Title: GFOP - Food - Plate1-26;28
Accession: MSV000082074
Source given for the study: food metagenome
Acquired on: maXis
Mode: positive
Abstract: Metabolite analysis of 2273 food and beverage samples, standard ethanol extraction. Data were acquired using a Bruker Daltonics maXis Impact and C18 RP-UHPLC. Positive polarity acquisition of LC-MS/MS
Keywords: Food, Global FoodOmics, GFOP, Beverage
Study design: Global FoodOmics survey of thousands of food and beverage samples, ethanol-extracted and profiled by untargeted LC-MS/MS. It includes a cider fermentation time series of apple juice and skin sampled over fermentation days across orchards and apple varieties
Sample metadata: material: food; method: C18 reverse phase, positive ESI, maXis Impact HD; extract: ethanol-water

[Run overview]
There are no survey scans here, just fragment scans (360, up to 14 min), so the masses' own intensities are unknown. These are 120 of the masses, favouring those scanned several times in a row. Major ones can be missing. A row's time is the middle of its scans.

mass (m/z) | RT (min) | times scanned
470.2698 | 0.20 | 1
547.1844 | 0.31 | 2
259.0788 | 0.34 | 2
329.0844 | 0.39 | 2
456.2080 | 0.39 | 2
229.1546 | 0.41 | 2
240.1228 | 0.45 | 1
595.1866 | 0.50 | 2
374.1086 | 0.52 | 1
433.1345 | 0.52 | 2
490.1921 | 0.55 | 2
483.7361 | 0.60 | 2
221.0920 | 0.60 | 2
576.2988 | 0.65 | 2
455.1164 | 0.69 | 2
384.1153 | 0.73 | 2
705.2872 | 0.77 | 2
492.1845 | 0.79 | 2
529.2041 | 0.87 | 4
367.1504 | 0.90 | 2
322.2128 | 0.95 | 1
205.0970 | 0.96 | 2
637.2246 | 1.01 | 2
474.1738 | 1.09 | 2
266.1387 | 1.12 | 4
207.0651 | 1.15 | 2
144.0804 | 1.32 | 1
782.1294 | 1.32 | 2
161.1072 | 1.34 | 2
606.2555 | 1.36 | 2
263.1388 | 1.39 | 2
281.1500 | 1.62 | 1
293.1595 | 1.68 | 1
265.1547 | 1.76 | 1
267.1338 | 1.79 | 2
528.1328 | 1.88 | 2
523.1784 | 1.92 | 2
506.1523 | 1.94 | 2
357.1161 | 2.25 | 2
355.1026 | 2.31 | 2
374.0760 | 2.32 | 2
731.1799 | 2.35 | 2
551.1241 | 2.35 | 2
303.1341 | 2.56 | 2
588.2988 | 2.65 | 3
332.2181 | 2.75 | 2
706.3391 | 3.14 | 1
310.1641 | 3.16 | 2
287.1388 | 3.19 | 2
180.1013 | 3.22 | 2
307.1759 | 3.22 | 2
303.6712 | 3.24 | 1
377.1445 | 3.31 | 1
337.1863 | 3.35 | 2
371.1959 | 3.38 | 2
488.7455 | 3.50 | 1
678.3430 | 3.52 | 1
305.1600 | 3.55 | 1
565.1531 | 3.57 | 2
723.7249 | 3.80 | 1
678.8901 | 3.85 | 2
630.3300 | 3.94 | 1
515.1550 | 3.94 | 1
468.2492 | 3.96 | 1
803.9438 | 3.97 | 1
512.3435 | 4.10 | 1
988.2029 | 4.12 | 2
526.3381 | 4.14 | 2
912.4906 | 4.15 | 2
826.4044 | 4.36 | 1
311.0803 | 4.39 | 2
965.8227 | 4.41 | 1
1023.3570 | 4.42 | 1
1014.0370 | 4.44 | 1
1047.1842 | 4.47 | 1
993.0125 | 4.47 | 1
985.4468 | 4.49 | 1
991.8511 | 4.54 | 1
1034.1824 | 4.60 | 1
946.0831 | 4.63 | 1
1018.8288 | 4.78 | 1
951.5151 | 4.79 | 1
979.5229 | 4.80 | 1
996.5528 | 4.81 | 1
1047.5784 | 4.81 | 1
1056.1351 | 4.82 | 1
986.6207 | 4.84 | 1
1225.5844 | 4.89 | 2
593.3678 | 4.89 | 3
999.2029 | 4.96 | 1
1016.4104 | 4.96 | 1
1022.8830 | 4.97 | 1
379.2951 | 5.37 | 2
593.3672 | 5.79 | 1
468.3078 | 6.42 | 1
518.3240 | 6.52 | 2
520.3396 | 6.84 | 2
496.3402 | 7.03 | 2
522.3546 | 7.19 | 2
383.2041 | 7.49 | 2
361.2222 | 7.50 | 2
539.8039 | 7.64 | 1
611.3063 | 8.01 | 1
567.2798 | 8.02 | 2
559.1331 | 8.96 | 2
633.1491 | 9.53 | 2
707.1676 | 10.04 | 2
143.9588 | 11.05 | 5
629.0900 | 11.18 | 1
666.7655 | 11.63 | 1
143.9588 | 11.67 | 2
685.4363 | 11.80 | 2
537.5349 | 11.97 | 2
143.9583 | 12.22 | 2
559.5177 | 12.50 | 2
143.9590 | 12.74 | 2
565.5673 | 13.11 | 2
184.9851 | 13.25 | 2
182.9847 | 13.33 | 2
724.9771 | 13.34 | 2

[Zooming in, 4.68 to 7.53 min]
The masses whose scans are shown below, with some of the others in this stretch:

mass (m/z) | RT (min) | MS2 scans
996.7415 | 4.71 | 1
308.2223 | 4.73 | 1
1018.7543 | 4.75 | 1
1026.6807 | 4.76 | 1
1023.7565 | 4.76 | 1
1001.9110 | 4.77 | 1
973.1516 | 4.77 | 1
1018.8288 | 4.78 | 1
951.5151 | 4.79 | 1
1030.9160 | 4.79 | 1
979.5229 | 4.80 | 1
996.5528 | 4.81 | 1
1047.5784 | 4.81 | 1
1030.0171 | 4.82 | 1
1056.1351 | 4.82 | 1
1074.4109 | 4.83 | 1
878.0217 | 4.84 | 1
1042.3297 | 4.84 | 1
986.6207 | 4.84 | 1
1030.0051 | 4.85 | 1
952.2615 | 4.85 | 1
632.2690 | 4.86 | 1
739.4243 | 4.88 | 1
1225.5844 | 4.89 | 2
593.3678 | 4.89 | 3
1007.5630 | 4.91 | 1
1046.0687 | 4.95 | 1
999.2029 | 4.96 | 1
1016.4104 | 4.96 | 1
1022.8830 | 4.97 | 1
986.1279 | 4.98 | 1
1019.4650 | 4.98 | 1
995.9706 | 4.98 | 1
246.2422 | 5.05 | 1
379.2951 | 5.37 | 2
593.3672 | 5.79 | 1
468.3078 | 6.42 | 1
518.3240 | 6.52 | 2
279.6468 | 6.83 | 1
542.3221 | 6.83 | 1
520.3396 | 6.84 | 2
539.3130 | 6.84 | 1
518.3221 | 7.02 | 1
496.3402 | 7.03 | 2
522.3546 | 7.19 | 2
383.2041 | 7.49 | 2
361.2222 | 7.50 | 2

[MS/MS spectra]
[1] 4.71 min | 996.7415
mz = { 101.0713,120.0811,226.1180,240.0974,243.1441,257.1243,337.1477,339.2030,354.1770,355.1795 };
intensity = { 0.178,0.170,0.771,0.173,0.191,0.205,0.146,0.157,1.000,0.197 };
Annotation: Fragments with one fitting formula: 101.0713 C4H9N2O+. Formula: undetermined. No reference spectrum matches.

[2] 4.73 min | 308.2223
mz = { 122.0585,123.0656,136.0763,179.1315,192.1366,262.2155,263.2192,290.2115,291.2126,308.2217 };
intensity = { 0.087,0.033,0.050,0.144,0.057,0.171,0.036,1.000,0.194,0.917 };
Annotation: Ion C18H30NO3+, likely [M+H]+ of C18H29NO3; structure open. This scan alone may not settle the call.
Chance of each structure for C18H29NO3 [M+H]+:
6% CCCCCc1nc(CCCCCCCC(=O)O)ccc1O (in silico)
4% 1-hydroxy-12-(5-hydroxy-6-methylpyridin-2-yl)dodecan-6-one, Cc1nc(CCCCCCC(=O)CCCCCO)ccc1O
90% not listed
Assigned peaks:
308.2217 C18H30NO3+ precursor
290.2115 C18H28NO2+ loss of H2O
262.2155 C17H28NO+ loss of CH2O2
136.0763 C8H10NO+

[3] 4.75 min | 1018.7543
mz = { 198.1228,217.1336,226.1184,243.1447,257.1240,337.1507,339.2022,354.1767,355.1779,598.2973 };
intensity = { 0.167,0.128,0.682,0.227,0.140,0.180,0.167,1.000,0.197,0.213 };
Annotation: Formula: undetermined. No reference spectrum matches.

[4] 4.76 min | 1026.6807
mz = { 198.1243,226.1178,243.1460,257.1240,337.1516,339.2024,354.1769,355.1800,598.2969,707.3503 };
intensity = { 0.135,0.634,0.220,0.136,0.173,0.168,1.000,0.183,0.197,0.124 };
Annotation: Formula: undetermined. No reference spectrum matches.

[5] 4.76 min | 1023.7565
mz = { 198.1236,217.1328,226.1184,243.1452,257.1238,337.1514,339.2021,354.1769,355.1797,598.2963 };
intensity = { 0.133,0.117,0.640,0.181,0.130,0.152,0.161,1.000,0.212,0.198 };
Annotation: Formula: undetermined. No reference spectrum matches.

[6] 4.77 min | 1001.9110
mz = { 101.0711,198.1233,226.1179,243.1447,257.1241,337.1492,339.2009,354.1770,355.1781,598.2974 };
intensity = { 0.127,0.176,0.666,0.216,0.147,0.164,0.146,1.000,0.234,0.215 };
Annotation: Fragments with one fitting formula: 101.0711 C4H9N2O+. Formula: undetermined. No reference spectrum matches.

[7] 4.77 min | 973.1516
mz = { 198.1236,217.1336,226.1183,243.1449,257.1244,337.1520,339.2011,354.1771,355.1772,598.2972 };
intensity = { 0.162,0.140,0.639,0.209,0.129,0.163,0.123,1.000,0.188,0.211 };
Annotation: Formula: undetermined. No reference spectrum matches.

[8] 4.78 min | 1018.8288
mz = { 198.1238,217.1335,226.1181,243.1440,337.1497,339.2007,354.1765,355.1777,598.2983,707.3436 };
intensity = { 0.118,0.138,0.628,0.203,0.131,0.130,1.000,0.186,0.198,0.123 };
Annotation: Formula: undetermined. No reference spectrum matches.

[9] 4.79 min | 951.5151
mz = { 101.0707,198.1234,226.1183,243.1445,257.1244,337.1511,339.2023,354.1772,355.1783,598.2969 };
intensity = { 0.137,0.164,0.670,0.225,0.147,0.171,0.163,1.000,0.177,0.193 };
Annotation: Fragments with one fitting formula: 101.0707 C4H9N2O+. Formula: undetermined. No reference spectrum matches.

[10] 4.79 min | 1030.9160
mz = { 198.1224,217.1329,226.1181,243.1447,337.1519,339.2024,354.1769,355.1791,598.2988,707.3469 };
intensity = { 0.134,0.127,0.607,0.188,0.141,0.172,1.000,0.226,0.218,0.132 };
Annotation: Formula: undetermined. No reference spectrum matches.

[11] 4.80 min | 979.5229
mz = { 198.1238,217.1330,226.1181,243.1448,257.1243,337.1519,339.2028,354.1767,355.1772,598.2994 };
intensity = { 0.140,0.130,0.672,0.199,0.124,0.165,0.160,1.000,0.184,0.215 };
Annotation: Formula: undetermined. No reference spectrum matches.

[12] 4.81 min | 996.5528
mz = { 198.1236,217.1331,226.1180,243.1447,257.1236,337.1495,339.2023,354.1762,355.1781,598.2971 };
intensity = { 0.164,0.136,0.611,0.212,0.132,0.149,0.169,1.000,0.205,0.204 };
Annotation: Formula: undetermined. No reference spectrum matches.

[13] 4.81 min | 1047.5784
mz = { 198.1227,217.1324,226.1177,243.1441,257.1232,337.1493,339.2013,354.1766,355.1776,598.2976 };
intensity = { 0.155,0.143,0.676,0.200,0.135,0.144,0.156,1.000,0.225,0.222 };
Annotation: Formula: undetermined. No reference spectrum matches.

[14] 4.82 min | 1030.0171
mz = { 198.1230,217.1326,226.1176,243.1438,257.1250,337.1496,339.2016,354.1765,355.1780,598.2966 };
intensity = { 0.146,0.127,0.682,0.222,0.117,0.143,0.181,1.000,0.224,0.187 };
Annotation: Formula: undetermined. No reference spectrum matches.

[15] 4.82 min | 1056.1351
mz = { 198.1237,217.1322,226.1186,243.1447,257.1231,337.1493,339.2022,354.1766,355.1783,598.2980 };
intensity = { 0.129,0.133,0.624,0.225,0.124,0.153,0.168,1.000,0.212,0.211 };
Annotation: Formula: undetermined. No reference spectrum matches.

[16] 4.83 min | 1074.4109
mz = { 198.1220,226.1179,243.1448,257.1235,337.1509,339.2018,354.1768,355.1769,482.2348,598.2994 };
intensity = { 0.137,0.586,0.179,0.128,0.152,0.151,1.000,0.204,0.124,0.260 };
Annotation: Formula: undetermined. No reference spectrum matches.

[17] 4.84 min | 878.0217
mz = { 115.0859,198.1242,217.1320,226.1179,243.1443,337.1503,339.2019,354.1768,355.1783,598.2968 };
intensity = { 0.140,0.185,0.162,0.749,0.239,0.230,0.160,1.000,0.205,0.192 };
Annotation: Fragments with one fitting formula: 115.0859 C5H11N2O+. Formula: undetermined. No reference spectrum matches.

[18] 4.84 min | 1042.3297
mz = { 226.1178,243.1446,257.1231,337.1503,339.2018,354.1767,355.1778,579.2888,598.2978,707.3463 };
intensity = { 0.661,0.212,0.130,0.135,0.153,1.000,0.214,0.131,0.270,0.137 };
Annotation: Formula: undetermined. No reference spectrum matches.

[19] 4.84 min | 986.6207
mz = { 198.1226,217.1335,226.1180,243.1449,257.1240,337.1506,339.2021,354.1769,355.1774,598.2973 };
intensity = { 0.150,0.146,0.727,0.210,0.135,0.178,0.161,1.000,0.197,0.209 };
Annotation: Formula: undetermined. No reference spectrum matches.

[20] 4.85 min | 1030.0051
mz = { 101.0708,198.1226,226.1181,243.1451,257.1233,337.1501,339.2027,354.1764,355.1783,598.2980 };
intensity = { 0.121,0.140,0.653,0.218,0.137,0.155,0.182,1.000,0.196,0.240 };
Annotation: Fragments with one fitting formula: 101.0708 C4H9N2O+. Formula: undetermined. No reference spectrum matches.

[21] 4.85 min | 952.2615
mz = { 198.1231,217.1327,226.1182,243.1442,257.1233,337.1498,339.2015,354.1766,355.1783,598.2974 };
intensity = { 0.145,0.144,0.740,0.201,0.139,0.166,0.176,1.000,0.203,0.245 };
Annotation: Formula: undetermined. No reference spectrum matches.

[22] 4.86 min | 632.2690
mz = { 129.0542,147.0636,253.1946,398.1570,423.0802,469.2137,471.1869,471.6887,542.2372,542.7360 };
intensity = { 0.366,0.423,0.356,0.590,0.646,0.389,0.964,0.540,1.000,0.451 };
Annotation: Best ion formula, uncertain: C32H42NO12+. Another ion of the same compound would help confirm this.
Assigned peaks:
542.2372 C29H36NO9+ loss of C3H6O3
471.1869 C22H31O11+
423.0802 C18H17NO11+•
398.1570 C22H24NO6+
253.1946 C19H25+
129.0542 C6H9O3+

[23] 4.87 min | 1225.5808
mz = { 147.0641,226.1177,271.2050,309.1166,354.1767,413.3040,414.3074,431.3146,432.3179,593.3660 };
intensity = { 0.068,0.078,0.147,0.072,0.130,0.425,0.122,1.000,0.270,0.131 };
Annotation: Level 3: C57H92O28 | [M+H]+ | CC1OC(OC2C(CO)OC(OC3CCC4(C)C(=CCC5C4CCC4(C)C5CC5OC6(CCC(C)(COC7OC(CO)C(O)C(O)C7O)O6)C(C)C54)C3)C(OC3OC(CO)C(O)C(OC4OC(CO)C(O)C(O)C4O)C3O)C2O)C(O)C(O)C1O or isomer.
Assigned peaks:
431.3146 C27H43O4+
413.3040 C27H41O3+
309.1166 C12H21O9+
271.2050 C19H27O+
147.0641 C6H11O4+

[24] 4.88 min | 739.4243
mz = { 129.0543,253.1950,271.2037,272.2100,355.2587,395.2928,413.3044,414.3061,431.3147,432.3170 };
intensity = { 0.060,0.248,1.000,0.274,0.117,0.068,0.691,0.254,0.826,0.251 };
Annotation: Tentatively CC1OC(OC2C(OC3CCC4(C)C(=CCC5C4CCC4(C)C5CC5OC6(CCC(CO)CO6)C(C)C54)C3)OC(CO)C(O)C2O)C(O)C(O)C1O or a related isomer (C39H62O13, [M+H]+).
Assigned peaks:
431.3147 C27H43O4+
413.3044 C27H41O3+
395.2928 C27H39O2+
271.2037 C19H27O+
253.1950 C19H25+
129.0543 C6H9O3+

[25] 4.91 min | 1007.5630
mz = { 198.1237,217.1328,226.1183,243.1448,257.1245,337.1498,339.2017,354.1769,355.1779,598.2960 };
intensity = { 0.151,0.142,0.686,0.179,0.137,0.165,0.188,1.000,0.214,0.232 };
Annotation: Formula: undetermined. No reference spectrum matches.

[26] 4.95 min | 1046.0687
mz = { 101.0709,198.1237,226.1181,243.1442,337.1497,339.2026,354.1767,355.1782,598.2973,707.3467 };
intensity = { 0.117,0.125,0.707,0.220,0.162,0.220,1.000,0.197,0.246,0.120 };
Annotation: Fragments with one fitting formula: 101.0709 C4H9N2O+. Formula: undetermined. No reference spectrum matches.

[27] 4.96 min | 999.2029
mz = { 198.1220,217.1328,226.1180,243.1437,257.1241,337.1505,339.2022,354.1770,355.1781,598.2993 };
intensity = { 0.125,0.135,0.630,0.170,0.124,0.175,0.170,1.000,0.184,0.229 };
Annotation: Formula: undetermined. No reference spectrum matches.

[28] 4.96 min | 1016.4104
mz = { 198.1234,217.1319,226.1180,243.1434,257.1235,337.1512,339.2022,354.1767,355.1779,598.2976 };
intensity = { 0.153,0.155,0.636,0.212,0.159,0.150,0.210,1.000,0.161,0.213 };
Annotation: Formula: undetermined. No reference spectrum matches.

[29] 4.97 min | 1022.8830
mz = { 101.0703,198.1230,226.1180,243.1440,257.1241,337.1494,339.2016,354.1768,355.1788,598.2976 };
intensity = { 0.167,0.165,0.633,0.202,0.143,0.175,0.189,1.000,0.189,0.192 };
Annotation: Fragments with one fitting formula: 101.0703 C4H9N2O+. Formula: undetermined. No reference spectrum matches.

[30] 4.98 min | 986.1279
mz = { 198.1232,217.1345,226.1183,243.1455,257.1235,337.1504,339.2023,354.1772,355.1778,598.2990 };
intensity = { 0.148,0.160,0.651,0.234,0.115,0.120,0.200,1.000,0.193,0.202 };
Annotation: Formula: undetermined. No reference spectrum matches.

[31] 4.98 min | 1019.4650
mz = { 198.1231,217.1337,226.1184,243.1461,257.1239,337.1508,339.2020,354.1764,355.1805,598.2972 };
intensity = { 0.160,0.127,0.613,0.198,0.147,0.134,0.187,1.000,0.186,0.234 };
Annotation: Formula: undetermined. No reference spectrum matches.

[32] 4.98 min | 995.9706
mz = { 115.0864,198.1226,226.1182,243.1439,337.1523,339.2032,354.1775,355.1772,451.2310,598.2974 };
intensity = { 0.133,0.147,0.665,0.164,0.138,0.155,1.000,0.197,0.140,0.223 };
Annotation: Fragments with one fitting formula: 115.0864 C5H11N2O+. Formula: undetermined. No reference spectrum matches.

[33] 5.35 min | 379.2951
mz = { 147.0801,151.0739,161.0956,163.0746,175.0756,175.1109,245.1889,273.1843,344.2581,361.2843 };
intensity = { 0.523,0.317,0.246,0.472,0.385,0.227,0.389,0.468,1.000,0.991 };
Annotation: Best ion formula, uncertain: C22H39N2O3+.
Assigned peaks:
361.2843 C22H37N2O2+ loss of H2O
344.2581 C22H34NO2+ loss of H2O + NH3
245.1889 C17H25O+
175.1109 C12H15O+
175.0756 C11H11O2+
163.0746 C10H11O2+
161.0956 C11H13O+
147.0801 C10H11O+

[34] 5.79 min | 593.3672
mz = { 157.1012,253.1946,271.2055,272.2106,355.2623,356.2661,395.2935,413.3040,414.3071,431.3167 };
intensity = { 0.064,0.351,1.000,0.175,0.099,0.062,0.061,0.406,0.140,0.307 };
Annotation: Tentatively CC1C2C(CC3C4CC=C5CC(O)CCC5(C)C4CCC32C)OC12CCC(C)(COC1OC(CO)C(O)C(O)C1O)O2 or a related isomer (C33H52O9, [M+H]+).
Assigned peaks:
431.3167 C27H43O4+
413.3040 C27H41O3+
395.2935 C27H39O2+
355.2623 C24H35O2+
271.2055 C19H27O+
253.1946 C19H25+
157.1012 C12H13+

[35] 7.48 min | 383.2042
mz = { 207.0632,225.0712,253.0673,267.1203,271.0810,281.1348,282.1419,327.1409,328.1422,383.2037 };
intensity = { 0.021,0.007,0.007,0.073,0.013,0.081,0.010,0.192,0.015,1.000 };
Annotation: Likely Tributyl citrate, CCCCOC(=O)CC(O)(CC(=O)OCCCC)C(=O)OCCCC (C18H32O7, [M+Na]+).
Chance of each structure for C18H32O7 [M+Na]+:
88% Tributyl citrate, CCCCOC(=O)CC(O)(CC(=O)OCCCC)C(=O)OCCCC
6% tris(2-methylpropyl) 2-hydroxypropane-1,2,3-tricarboxylate, CC(C)COC(=O)CC(O)(CC(=O)OCC(C)C)C(=O)OCC(C)C
6% not listed
Assigned peaks:
383.2037 C18H32NaO7+ precursor
327.1409 C14H24NaO7+ loss of C4H8
281.1348 C13H22NaO5+
267.1203 C12H20NaO5+
207.0632 C9H12NaO4+

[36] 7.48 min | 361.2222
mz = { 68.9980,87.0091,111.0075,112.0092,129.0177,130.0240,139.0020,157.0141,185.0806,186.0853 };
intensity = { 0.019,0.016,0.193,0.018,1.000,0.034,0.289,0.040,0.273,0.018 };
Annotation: Appears at about the same time as scan 35, and together they fit one molecule, C18H32O7, as [M+Na]+ there and [M+H]+ here. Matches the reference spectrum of Tributyl citrate. Formula C18H32O7, ion [M+H]+, structure CCCCOC(=O)CC(O)(CC(=O)OCCCC)C(=O)OCCCC.
Assigned peaks:
185.0806 C9H13O4+
129.0177 C5H5O4+
111.0075 C5H3O3+

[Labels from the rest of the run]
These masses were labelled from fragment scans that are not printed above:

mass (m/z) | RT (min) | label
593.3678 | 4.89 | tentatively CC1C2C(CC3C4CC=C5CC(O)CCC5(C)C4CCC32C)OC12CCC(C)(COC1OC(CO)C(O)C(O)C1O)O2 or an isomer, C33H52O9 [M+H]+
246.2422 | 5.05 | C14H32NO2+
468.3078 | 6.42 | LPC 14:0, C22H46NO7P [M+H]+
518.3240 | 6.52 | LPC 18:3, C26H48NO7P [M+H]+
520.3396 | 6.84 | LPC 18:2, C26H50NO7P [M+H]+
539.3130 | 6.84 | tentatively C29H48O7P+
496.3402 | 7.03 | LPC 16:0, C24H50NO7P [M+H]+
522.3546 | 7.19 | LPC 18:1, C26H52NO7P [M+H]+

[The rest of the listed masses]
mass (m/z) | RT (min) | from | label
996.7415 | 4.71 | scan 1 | unknown
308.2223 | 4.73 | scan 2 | probably C18H29NO3 [M+H]+
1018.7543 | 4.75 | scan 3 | unknown
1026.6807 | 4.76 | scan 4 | unknown
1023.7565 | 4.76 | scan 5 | unknown
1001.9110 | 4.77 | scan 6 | unknown
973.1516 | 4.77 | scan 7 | unknown
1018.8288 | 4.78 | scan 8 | unknown
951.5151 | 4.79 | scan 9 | unknown
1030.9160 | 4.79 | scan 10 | unknown
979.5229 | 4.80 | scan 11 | unknown
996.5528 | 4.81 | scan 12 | unknown
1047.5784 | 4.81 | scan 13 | unknown
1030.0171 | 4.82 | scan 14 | unknown
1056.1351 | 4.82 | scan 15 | unknown
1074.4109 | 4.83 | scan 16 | unknown
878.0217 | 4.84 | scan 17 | unknown
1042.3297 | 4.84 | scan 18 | unknown
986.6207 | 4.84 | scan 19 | unknown
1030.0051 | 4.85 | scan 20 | unknown
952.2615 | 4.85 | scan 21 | unknown
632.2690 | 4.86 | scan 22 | tentatively C32H42NO12+
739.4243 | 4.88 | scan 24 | tentatively CC1OC(OC2C(OC3CCC4(C)C(=CCC5C4CCC4(C)C5CC5OC6(CCC(CO)CO6)C(C)C54)C3)OC(CO)C(O)C2O)C(O)C(O)C1O or an isomer, C39H62O13 [M+H]+
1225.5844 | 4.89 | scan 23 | tentatively CC1OC(OC2C(CO)OC(OC3CCC4(C)C(=CCC5C4CCC4(C)C5CC5OC6(CCC(C)(COC7OC(CO)C(O)C(O)C7O)O6)C(C)C54)C3)C(OC3OC(CO)C(O)C(OC4OC(CO)C(O)C(O)C4O)C3O)C2O)C(O)C(O)C1O or an isomer, C57H92O28 [M+H]+
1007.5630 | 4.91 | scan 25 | unknown
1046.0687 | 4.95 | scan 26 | unknown
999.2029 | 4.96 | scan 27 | unknown
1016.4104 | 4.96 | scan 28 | unknown
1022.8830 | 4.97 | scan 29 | unknown
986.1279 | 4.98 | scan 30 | unknown
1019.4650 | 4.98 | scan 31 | unknown
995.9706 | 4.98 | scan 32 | unknown
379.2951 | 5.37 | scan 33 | tentatively C22H39N2O3+
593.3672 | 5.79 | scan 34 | tentatively CC1C2C(CC3C4CC=C5CC(O)CCC5(C)C4CCC32C)OC12CCC(C)(COC1OC(CO)C(O)C(O)C1O)O2 or an isomer, C33H52O9 [M+H]+
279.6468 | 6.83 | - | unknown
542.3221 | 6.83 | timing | probably [M+Na]+ of the molecule that gives 520.3396 (LPC 18:2)
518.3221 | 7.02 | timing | probably [M+Na]+ of the molecule that gives 496.3402 (LPC 16:0)
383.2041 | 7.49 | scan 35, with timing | probably [M+Na]+ of the molecule that gives 361.2222 (putatively Tributyl citrate), usually a lab contaminant
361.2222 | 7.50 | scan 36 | putatively Tributyl citrate, C18H32O7 [M+H]+, usually a lab contaminant

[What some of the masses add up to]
- At 6.84 min, 2 masses probably come from one molecule, LPC 18:2 (C26H50NO7P): 520.3396 [M+H]+ and 542.3221 [M+Na]+.
- At 7.03 min, 2 masses probably come from one molecule, LPC 16:0 (C24H50NO7P): 496.3402 [M+H]+ and 518.3221 [M+Na]+.
- At 7.50 min, 2 masses probably come from one molecule, putatively Tributyl citrate (C18H32O7), usually a lab contaminant: 361.2222 [M+H]+ and 383.2041 [M+Na]+.